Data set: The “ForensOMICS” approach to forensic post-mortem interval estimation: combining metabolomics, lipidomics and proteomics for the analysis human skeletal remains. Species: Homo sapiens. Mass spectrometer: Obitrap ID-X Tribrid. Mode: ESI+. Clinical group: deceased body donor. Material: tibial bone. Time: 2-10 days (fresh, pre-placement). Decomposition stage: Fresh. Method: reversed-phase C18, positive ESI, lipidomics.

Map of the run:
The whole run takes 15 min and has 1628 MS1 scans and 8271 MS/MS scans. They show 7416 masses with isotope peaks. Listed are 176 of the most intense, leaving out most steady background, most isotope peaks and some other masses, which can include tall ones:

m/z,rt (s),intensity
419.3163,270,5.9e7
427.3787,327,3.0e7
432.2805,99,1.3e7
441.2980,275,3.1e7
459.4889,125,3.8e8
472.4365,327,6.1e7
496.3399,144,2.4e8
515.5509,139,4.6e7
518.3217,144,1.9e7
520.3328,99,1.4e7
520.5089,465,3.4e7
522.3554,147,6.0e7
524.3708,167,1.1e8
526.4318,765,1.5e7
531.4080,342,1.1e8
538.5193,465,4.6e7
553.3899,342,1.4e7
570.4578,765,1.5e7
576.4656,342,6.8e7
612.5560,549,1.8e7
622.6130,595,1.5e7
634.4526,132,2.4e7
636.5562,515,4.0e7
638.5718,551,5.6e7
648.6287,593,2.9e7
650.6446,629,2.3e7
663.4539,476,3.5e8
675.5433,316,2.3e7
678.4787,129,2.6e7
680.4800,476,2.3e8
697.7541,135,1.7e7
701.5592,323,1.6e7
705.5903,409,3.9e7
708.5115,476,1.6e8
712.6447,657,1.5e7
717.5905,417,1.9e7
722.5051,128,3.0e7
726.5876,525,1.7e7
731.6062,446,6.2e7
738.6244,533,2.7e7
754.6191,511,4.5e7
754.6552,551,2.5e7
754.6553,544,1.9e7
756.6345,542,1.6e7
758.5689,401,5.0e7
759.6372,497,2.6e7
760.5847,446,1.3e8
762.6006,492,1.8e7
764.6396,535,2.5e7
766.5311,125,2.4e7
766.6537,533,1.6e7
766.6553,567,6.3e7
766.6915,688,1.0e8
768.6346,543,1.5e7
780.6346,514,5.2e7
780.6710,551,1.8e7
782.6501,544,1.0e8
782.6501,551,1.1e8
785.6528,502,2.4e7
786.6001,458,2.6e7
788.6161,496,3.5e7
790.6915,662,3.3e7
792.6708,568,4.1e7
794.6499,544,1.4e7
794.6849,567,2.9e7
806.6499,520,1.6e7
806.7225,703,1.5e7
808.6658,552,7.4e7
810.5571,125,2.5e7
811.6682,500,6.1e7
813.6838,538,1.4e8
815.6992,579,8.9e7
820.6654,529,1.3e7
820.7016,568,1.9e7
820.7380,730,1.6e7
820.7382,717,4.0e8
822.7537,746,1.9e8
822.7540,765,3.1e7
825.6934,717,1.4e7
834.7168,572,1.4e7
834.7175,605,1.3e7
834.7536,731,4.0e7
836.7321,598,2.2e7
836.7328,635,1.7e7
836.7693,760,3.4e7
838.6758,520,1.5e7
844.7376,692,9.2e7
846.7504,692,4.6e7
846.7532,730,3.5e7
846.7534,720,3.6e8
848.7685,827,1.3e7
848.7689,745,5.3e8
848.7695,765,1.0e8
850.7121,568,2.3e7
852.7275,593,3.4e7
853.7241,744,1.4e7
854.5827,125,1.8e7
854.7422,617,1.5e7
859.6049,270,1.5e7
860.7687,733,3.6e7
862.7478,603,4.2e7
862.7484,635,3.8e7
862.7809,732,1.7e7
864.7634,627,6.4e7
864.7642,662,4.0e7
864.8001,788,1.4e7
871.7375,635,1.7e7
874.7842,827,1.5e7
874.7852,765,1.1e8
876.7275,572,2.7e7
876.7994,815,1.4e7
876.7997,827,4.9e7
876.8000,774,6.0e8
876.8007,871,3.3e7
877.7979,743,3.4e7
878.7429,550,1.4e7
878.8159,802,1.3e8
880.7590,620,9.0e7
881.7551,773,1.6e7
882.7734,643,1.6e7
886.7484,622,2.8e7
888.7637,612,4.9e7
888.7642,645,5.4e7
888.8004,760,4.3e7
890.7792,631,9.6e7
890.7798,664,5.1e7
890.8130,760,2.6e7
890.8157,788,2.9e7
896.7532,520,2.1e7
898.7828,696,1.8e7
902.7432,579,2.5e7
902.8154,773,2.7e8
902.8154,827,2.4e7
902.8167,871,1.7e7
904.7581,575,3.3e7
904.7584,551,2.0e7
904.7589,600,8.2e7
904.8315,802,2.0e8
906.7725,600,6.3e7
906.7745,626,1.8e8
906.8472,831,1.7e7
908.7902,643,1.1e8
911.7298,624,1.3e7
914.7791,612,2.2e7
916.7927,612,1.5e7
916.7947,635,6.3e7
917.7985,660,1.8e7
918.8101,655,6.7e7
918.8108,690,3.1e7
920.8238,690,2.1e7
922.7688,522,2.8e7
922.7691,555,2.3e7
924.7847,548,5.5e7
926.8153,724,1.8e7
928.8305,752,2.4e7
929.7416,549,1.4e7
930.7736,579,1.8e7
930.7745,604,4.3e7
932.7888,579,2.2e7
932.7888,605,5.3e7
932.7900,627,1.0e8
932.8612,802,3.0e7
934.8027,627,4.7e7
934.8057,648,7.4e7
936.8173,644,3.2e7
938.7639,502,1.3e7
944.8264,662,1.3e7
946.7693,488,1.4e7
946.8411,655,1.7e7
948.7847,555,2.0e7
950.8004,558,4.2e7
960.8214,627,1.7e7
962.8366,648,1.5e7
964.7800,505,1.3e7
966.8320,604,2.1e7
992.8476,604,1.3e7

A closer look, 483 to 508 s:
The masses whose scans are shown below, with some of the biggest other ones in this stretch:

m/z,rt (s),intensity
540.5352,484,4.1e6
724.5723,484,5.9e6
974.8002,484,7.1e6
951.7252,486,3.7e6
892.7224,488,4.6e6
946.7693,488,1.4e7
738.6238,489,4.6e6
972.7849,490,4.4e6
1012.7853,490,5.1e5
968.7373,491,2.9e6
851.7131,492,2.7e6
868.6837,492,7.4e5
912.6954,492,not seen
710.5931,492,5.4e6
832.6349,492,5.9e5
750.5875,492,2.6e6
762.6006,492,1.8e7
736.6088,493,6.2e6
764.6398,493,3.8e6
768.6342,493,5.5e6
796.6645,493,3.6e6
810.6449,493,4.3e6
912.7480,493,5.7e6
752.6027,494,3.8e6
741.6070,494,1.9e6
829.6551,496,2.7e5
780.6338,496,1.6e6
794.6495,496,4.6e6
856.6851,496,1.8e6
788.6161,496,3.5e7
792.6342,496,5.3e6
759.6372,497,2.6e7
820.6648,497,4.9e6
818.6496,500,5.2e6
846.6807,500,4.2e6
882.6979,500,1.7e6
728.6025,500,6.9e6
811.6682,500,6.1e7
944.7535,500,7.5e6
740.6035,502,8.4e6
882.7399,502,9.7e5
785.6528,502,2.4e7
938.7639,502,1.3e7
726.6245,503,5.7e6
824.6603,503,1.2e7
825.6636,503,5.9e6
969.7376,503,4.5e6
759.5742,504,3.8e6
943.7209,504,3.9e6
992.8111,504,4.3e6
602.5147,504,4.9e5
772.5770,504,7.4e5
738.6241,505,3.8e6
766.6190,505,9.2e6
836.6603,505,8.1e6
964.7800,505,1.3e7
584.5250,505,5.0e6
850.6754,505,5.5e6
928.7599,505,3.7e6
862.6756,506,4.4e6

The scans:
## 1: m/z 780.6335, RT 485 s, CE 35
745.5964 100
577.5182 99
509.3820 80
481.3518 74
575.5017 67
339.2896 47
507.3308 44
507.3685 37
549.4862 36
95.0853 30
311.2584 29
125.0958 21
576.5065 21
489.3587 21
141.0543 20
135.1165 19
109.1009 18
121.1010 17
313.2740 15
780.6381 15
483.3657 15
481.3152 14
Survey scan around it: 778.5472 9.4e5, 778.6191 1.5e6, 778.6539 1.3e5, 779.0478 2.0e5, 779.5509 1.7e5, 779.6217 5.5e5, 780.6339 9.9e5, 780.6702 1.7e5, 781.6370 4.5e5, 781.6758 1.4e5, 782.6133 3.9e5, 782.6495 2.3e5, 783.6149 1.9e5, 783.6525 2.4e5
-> Precursor loses H2O + NH3 to 745.5964. Fragments with one fitting formula: 141.0543 C7H9O3+, 135.1165 C10H15+, 125.0958 C8H13O+, 121.1010 C9H13+, 109.1009 C8H13+, 95.0853 C7H11+. No formula scored well. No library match.

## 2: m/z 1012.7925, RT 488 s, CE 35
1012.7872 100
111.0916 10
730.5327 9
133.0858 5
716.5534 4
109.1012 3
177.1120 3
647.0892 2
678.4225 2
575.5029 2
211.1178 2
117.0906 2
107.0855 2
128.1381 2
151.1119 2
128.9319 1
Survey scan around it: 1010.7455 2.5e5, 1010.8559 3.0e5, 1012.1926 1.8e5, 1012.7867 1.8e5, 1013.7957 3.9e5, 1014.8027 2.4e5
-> Fragments with one fitting formula: 151.1119 C10H15O+, 117.0906 C6H13O2+, 111.0916 C6H11N2+, 109.1012 C8H13+, 107.0855 C8H11+. No formula scored well. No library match. The spectrum may be mixed.

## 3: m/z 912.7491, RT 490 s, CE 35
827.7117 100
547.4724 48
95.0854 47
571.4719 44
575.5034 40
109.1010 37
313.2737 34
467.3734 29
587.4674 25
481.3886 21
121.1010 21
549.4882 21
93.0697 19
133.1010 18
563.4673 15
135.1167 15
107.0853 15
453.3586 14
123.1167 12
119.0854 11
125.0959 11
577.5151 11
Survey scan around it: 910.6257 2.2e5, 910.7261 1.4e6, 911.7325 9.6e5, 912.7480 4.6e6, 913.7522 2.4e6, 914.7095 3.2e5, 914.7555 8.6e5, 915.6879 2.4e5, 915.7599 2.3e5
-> Fragments with one fitting formula: 135.1167 C10H15+, 125.0959 C8H13O+, 123.1167 C9H15+, 121.1010 C9H13+, 119.0854 C9H11+, 109.1010 C8H13+, 107.0853 C8H11+, 95.0854 C7H11+, 93.0697 C7H9+. No formula scored well. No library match.

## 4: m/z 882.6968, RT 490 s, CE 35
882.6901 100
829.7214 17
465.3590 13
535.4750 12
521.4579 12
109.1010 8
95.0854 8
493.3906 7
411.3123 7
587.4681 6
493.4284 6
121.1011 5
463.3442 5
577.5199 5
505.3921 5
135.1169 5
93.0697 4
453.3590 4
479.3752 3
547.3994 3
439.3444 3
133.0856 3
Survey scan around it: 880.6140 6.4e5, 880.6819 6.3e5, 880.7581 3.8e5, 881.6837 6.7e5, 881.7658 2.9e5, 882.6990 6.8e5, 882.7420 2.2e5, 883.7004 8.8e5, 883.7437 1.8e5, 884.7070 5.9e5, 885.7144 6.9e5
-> Fragments with one fitting formula: 135.1169 C10H15+, 121.1011 C9H13+, 109.1010 C8H13+, 95.0854 C7H11+, 93.0697 C7H9+. No formula scored well. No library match.

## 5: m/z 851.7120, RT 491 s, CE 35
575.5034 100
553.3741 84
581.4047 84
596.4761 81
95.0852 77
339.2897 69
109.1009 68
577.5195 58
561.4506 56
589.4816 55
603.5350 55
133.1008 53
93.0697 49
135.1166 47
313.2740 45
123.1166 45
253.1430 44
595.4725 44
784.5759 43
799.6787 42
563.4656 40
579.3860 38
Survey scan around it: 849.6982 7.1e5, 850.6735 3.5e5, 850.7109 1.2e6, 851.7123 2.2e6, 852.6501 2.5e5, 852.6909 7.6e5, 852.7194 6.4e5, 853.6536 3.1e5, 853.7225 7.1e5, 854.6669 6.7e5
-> Tentative composition C55H95O6+.
Assigned peaks:
m/z 799.6787 C51H91O6+ loss of C4H4
m/z 603.5350 C39H71O4+
m/z 596.4761 C39H64O4+•
m/z 595.4725 C39H63O4+
m/z 589.4816 C37H65O5+
m/z 577.5195 C37H69O4+
m/z 575.5034 C37H67O4+
m/z 563.4656 C35H63O5+
m/z 561.4506 C35H61O5+
m/z 339.2897 C21H39O3+
m/z 313.2740 C19H37O3+
m/z 253.1430 C14H21O4+
m/z 135.1166 C10H15+
m/z 123.1166 C9H15+
m/z 109.1009 C8H13+
m/z 95.0852 C7H11+
m/z 93.0697 C7H9+

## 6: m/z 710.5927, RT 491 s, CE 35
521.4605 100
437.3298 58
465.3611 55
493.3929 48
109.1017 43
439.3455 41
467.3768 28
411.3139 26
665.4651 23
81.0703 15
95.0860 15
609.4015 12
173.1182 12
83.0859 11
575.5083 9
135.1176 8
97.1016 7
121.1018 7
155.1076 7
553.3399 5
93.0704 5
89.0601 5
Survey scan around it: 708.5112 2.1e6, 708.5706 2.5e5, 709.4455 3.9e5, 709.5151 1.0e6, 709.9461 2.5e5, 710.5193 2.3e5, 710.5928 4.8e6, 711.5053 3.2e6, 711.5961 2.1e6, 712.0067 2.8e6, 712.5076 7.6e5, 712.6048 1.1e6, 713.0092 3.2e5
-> Tentative composition C42H80NO7+. Another ion of the same compound would help confirm this.

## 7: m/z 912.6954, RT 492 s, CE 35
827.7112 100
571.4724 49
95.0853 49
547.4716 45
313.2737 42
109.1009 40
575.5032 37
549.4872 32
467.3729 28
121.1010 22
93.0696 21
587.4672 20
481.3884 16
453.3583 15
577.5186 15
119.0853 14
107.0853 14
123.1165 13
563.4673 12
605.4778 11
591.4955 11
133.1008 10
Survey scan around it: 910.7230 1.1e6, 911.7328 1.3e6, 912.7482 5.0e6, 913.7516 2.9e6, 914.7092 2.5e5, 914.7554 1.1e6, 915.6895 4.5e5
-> Fragments with one fitting formula: 123.1165 C9H15+, 121.1010 C9H13+, 119.0853 C9H11+, 109.1009 C8H13+, 107.0853 C8H11+, 95.0853 C7H11+, 93.0696 C7H9+. No formula scored well. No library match.

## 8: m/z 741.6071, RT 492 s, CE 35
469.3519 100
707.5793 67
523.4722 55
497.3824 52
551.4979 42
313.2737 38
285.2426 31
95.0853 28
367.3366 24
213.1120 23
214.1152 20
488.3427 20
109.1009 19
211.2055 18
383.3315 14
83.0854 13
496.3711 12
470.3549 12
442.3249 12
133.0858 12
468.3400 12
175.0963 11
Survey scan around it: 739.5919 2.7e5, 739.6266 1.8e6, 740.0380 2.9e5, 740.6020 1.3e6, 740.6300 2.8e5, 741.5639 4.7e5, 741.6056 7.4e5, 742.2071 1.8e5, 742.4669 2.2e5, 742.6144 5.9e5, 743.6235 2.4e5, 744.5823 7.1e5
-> Tentative composition C43H82NO8+.

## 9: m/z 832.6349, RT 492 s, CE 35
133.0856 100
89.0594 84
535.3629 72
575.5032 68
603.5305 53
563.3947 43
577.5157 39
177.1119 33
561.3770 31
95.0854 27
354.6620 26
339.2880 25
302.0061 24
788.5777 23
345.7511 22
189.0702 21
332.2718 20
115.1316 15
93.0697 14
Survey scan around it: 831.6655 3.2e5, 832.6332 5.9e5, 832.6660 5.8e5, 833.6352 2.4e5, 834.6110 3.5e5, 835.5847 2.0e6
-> Fragments with one fitting formula: 95.0854 C7H11+, 93.0697 C7H9+, 89.0594 C4H9O2+. No formula scored well. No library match.

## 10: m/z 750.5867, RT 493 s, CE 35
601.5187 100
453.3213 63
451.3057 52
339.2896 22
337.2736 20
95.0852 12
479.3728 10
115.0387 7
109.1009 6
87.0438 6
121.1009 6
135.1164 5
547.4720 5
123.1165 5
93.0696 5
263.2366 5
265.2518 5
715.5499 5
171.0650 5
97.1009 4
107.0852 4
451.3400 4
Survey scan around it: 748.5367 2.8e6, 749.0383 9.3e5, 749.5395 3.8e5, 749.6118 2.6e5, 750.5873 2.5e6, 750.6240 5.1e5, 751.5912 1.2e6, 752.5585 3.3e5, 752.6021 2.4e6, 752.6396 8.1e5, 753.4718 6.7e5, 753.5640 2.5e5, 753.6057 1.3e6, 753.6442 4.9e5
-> Tentative composition C44H80NO8+.
Assigned peaks:
m/z 715.5499 C44H75O7+ loss of H2O + NH3
m/z 601.5187 C39H69O4+
m/z 547.4720 C35H63O4+
m/z 479.3728 C29H51O5+
m/z 453.3213 C26H45O6+
m/z 451.3057 C26H43O6+
m/z 339.2896 C21H39O3+
m/z 337.2736 C21H37O3+
m/z 265.2518 C18H33O+
m/z 263.2366 C18H31O+
m/z 171.0650 C8H11O4+
m/z 135.1164 C10H15+
m/z 123.1165 C9H15+
m/z 121.1009 C9H13+
m/z 115.0387 C5H7O3+
m/z 109.1009 C8H13+
m/z 107.0852 C8H11+
m/z 97.1009 C7H13+
m/z 95.0852 C7H11+
m/z 93.0696 C7H9+
m/z 87.0438 C4H7O2+

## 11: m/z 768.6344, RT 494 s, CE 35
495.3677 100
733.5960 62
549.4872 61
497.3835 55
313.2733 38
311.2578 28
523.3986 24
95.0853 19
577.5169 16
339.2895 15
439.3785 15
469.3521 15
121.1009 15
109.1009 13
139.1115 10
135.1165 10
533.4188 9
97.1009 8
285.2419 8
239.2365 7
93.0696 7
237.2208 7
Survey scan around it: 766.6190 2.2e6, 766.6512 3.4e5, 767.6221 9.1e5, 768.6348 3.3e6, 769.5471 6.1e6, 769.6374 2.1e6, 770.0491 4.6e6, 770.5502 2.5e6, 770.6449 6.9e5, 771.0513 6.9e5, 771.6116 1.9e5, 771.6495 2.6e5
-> Tentative composition C45H86NO8+.
Assigned peaks:
m/z 733.5960 C45H81O7+ loss of H2O + NH3
m/z 577.5169 C37H69O4+
m/z 549.4872 C35H65O4+
m/z 523.3986 C31H55O6+
m/z 497.3835 C29H53O6+
m/z 495.3677 C29H51O6+
m/z 469.3521 C27H49O6+
m/z 439.3785 C27H51O4+
m/z 339.2895 C21H39O3+
m/z 313.2733 C19H37O3+
m/z 311.2578 C19H35O3+
m/z 285.2419 C17H33O3+
m/z 239.2365 C16H31O+
m/z 237.2208 C16H29O+
m/z 139.1115 C9H15O+
m/z 135.1165 C10H15+
m/z 121.1009 C9H13+
m/z 109.1009 C8H13+
m/z 97.1009 C7H13+
m/z 95.0853 C7H11+
m/z 93.0696 C7H9+

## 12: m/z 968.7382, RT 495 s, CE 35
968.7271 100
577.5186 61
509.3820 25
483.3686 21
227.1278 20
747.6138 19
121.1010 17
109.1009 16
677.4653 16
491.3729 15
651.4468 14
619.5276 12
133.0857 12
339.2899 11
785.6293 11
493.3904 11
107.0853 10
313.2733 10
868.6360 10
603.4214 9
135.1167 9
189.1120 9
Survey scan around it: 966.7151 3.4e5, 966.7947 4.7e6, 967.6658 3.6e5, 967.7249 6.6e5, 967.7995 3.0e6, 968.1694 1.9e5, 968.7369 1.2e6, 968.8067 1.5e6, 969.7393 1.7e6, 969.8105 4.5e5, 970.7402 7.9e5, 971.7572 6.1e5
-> Fragments with one fitting formula: 135.1167 C10H15+, 121.1010 C9H13+, 109.1009 C8H13+, 107.0853 C8H11+. No formula scored well. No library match. The spectrum may be mixed.

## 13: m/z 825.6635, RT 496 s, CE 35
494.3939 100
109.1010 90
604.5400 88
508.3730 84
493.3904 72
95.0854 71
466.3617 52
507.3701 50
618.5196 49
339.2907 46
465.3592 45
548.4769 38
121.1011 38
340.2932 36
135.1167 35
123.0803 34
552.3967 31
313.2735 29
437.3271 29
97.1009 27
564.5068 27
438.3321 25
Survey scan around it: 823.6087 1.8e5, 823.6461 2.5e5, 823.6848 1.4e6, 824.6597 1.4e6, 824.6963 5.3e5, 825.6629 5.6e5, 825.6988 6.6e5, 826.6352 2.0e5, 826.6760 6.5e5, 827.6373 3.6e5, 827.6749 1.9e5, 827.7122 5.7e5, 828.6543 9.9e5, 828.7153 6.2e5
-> Tentative composition C48H90NO9+. Estimated probability 0.90. Class: Glycerolipids. The selected precursor is its M+1 isotope peak. The spectrum may be mixed.

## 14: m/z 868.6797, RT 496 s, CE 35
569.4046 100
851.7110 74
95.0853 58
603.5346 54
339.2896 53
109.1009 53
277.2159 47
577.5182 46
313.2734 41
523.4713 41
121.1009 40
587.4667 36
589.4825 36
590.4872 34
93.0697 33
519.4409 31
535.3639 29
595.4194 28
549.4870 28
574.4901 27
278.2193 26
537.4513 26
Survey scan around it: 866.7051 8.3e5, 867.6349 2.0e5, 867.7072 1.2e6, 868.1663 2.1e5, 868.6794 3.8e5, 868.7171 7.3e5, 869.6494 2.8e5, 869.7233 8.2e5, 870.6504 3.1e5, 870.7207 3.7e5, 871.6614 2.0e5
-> Tentative composition C50H95NO8P+. This spectrum alone may not be enough to confirm it. Estimated probability 0.66. The spectrum may be mixed.
Assigned peaks:
m/z 603.5346 C39H71O4+
m/z 590.4872 C33H69NO5P+
m/z 589.4825 C37H65O5+
m/z 587.4667 C37H63O5+
m/z 577.5182 C37H69O4+
m/z 549.4870 C35H65O4+
m/z 537.4513 C33H61O5+
m/z 523.4713 C33H63O4+
m/z 519.4409 C33H59O4+
m/z 339.2896 C21H39O3+
m/z 313.2734 C19H37O3+
m/z 277.2159 C18H29O2+
m/z 121.1009 C9H13+
m/z 109.1009 C8H13+
m/z 95.0853 C7H11+
m/z 93.0697 C7H9+

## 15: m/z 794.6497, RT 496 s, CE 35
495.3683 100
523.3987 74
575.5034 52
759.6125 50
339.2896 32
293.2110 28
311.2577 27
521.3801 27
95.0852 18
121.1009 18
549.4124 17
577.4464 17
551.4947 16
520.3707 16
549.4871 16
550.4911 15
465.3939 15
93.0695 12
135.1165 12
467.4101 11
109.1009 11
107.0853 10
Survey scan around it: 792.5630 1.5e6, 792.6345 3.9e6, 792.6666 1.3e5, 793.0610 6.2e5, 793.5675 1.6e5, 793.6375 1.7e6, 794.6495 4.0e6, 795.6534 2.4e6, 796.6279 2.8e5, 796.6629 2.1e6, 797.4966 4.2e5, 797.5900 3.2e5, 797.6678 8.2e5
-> Tentative composition C47H88NO8+.
Assigned peaks:
m/z 759.6125 C47H83O7+ loss of H2O + NH3
m/z 577.4464 C35H61O6+
m/z 575.5034 C37H67O4+
m/z 549.4871 C35H65O4+
m/z 549.4124 C33H57O6+
m/z 523.3987 C31H55O6+
m/z 495.3683 C29H51O6+
m/z 467.4101 C29H55O4+
m/z 465.3939 C29H53O4+
m/z 339.2896 C21H39O3+
m/z 311.2577 C19H35O3+
m/z 293.2110 C18H29O3+
m/z 135.1165 C10H15+
m/z 121.1009 C9H13+
m/z 109.1009 C8H13+
m/z 107.0853 C8H11+
m/z 95.0852 C7H11+
m/z 93.0695 C7H9+

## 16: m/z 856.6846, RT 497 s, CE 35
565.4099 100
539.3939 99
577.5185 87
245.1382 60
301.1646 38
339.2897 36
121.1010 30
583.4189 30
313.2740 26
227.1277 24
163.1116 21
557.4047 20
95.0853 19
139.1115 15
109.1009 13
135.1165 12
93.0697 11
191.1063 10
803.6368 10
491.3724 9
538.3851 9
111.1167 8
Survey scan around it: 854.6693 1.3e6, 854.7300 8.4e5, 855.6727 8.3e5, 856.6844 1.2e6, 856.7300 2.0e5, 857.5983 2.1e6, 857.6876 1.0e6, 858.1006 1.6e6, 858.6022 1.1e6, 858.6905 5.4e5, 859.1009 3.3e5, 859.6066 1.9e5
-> Tentative composition C49H94NO10+. Estimated probability 0.62.
Assigned peaks:
m/z 803.6368 C49H87O8+ loss of 2 H2O + NH3
m/z 583.4189 C33H59O8+
m/z 577.5185 C37H69O4+
m/z 557.4047 C31H57O8+
m/z 539.3939 C31H55O7+
m/z 339.2897 C21H39O3+
m/z 313.2740 C19H37O3+
m/z 301.1646 C15H25O6+
m/z 245.1382 C12H21O5+
m/z 227.1277 C12H19O4+
m/z 191.1063 C12H15O2+
m/z 163.1116 C11H15O+
m/z 139.1115 C9H15O+
m/z 135.1165 C10H15+
m/z 121.1010 C9H13+
m/z 111.1167 C8H15+
m/z 109.1009 C8H13+
m/z 95.0853 C7H11+
m/z 93.0697 C7H9+

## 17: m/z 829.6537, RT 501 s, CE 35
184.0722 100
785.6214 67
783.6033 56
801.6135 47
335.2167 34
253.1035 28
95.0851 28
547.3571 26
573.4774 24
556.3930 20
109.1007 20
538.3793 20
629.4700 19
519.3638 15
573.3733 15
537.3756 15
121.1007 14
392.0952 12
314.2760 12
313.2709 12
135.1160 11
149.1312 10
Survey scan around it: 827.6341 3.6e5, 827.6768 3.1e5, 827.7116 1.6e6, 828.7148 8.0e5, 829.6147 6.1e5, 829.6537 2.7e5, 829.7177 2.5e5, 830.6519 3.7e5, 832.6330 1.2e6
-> Fragments with one fitting formula: 135.1160 C10H15+, 121.1007 C9H13+, 109.1007 C8H13+, 95.0851 C7H11+. No formula scored well. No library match. The spectrum may be mixed.

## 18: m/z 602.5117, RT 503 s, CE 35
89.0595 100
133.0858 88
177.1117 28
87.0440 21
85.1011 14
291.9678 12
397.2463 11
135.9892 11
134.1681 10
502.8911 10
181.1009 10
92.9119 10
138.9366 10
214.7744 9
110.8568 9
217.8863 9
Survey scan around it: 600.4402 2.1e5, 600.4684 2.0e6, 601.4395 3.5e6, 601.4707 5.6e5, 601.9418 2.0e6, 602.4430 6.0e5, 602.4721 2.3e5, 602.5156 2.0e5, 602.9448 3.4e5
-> Tentative composition C36H69NNaO4+. Another ion of the same compound would help confirm this. Estimated probability 0.66. The spectrum may be mixed.
Assigned peaks:
m/z 181.1009 C14H13+
m/z 87.0440 C4H7O2+
m/z 85.1011 C6H13+

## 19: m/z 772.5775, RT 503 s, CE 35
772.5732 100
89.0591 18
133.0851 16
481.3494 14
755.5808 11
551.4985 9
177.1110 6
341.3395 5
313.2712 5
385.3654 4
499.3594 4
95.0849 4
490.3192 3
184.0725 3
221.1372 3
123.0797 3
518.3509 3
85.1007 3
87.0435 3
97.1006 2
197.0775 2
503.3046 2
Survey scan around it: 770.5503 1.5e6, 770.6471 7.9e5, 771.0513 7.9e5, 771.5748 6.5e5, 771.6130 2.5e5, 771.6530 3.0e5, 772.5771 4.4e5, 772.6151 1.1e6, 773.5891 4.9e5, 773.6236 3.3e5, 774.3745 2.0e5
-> Fragments with one fitting formula: 97.1006 C7H13+, 95.0849 C7H11+, 89.0591 C4H9O2+, 87.0435 C4H7O2+, 85.1007 C6H13+. No formula scored well. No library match. The spectrum may be mixed.

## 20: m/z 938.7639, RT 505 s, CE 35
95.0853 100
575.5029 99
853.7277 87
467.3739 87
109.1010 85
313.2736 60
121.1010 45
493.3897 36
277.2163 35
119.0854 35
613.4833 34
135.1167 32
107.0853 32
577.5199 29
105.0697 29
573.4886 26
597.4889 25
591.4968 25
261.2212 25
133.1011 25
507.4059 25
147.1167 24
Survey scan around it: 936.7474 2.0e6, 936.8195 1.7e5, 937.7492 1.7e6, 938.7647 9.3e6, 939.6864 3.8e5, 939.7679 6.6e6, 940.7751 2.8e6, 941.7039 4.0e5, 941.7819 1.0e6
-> Fragments with one fitting formula: 147.1167 C11H15+, 135.1167 C10H15+, 121.1010 C9H13+, 119.0854 C9H11+, 109.1010 C8H13+, 107.0853 C8H11+, 105.0697 C8H9+, 95.0853 C7H11+. No formula scored well. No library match.

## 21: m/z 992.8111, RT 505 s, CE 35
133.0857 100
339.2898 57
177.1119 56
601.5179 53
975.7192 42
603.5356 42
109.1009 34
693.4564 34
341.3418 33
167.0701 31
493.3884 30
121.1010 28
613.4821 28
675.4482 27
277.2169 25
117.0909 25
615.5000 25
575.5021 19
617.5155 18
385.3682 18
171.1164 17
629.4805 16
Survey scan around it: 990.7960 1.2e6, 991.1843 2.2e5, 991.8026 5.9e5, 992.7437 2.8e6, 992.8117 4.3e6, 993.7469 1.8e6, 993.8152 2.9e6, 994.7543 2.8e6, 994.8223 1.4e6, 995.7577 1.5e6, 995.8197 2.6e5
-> Fragments with one fitting formula: 171.1164 C13H15+, 121.1010 C9H13+, 117.0909 C6H13O2+, 109.1009 C8H13+. No formula scored well. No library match.

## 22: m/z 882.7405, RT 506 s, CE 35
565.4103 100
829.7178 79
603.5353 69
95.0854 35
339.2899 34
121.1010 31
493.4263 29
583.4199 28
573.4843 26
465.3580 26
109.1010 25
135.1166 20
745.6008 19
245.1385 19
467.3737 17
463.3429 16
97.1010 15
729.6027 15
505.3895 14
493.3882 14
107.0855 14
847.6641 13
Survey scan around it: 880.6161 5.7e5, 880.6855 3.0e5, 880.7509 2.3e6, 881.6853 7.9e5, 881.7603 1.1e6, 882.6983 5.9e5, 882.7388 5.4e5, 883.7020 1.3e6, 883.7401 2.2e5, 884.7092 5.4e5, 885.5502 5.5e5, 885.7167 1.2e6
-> Fragments with one fitting formula: 135.1166 C10H15+, 121.1010 C9H13+, 109.1010 C8H13+, 107.0855 C8H11+, 97.1010 C7H13+, 95.0854 C7H11+. No formula scored well. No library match. The spectrum may be mixed.

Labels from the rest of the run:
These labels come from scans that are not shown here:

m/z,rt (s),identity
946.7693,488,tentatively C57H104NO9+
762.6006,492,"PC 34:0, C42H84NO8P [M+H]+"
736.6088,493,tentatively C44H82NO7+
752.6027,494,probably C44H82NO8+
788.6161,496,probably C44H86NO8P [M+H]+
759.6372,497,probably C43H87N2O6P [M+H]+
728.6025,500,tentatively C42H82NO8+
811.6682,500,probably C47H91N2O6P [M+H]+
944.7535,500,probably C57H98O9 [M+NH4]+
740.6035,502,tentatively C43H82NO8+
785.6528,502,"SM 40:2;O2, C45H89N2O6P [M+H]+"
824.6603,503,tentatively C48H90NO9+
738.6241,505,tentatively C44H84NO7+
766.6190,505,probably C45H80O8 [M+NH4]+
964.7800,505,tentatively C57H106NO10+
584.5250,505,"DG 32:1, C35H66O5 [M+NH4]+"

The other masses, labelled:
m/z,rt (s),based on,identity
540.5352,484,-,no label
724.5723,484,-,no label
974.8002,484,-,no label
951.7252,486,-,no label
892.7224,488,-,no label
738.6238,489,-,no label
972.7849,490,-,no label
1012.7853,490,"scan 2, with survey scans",probably an isotope peak of 1011.7835
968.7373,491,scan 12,no label
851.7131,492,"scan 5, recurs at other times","tentatively C55H95O6+ (perhaps background, or a peak's tail)"
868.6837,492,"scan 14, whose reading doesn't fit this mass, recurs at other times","no label (perhaps background, or a peak's tail)"
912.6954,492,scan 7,no label
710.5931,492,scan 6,tentatively C42H80NO7+
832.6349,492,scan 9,no label
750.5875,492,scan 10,tentatively C44H80NO8+
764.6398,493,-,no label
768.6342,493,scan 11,tentatively C45H86NO8+
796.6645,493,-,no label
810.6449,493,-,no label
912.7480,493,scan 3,no label
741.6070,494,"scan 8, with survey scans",probably an isotope peak of 740.6035
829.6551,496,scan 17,no label
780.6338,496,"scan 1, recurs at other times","no label (perhaps background, or a peak's tail)"
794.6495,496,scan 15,tentatively C47H88NO8+
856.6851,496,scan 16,tentatively C49H94NO10+
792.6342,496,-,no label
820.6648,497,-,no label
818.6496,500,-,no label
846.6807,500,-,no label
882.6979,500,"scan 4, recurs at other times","no label (perhaps background, or a peak's tail)"
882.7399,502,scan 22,no label
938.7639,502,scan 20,no label
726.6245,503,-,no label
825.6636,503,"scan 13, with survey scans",probably an isotope peak of 824.6603
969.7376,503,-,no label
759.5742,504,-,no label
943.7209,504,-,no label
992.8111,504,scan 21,no label
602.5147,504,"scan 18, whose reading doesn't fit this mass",no label
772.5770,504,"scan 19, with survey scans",probably an isotope peak of 771.5739
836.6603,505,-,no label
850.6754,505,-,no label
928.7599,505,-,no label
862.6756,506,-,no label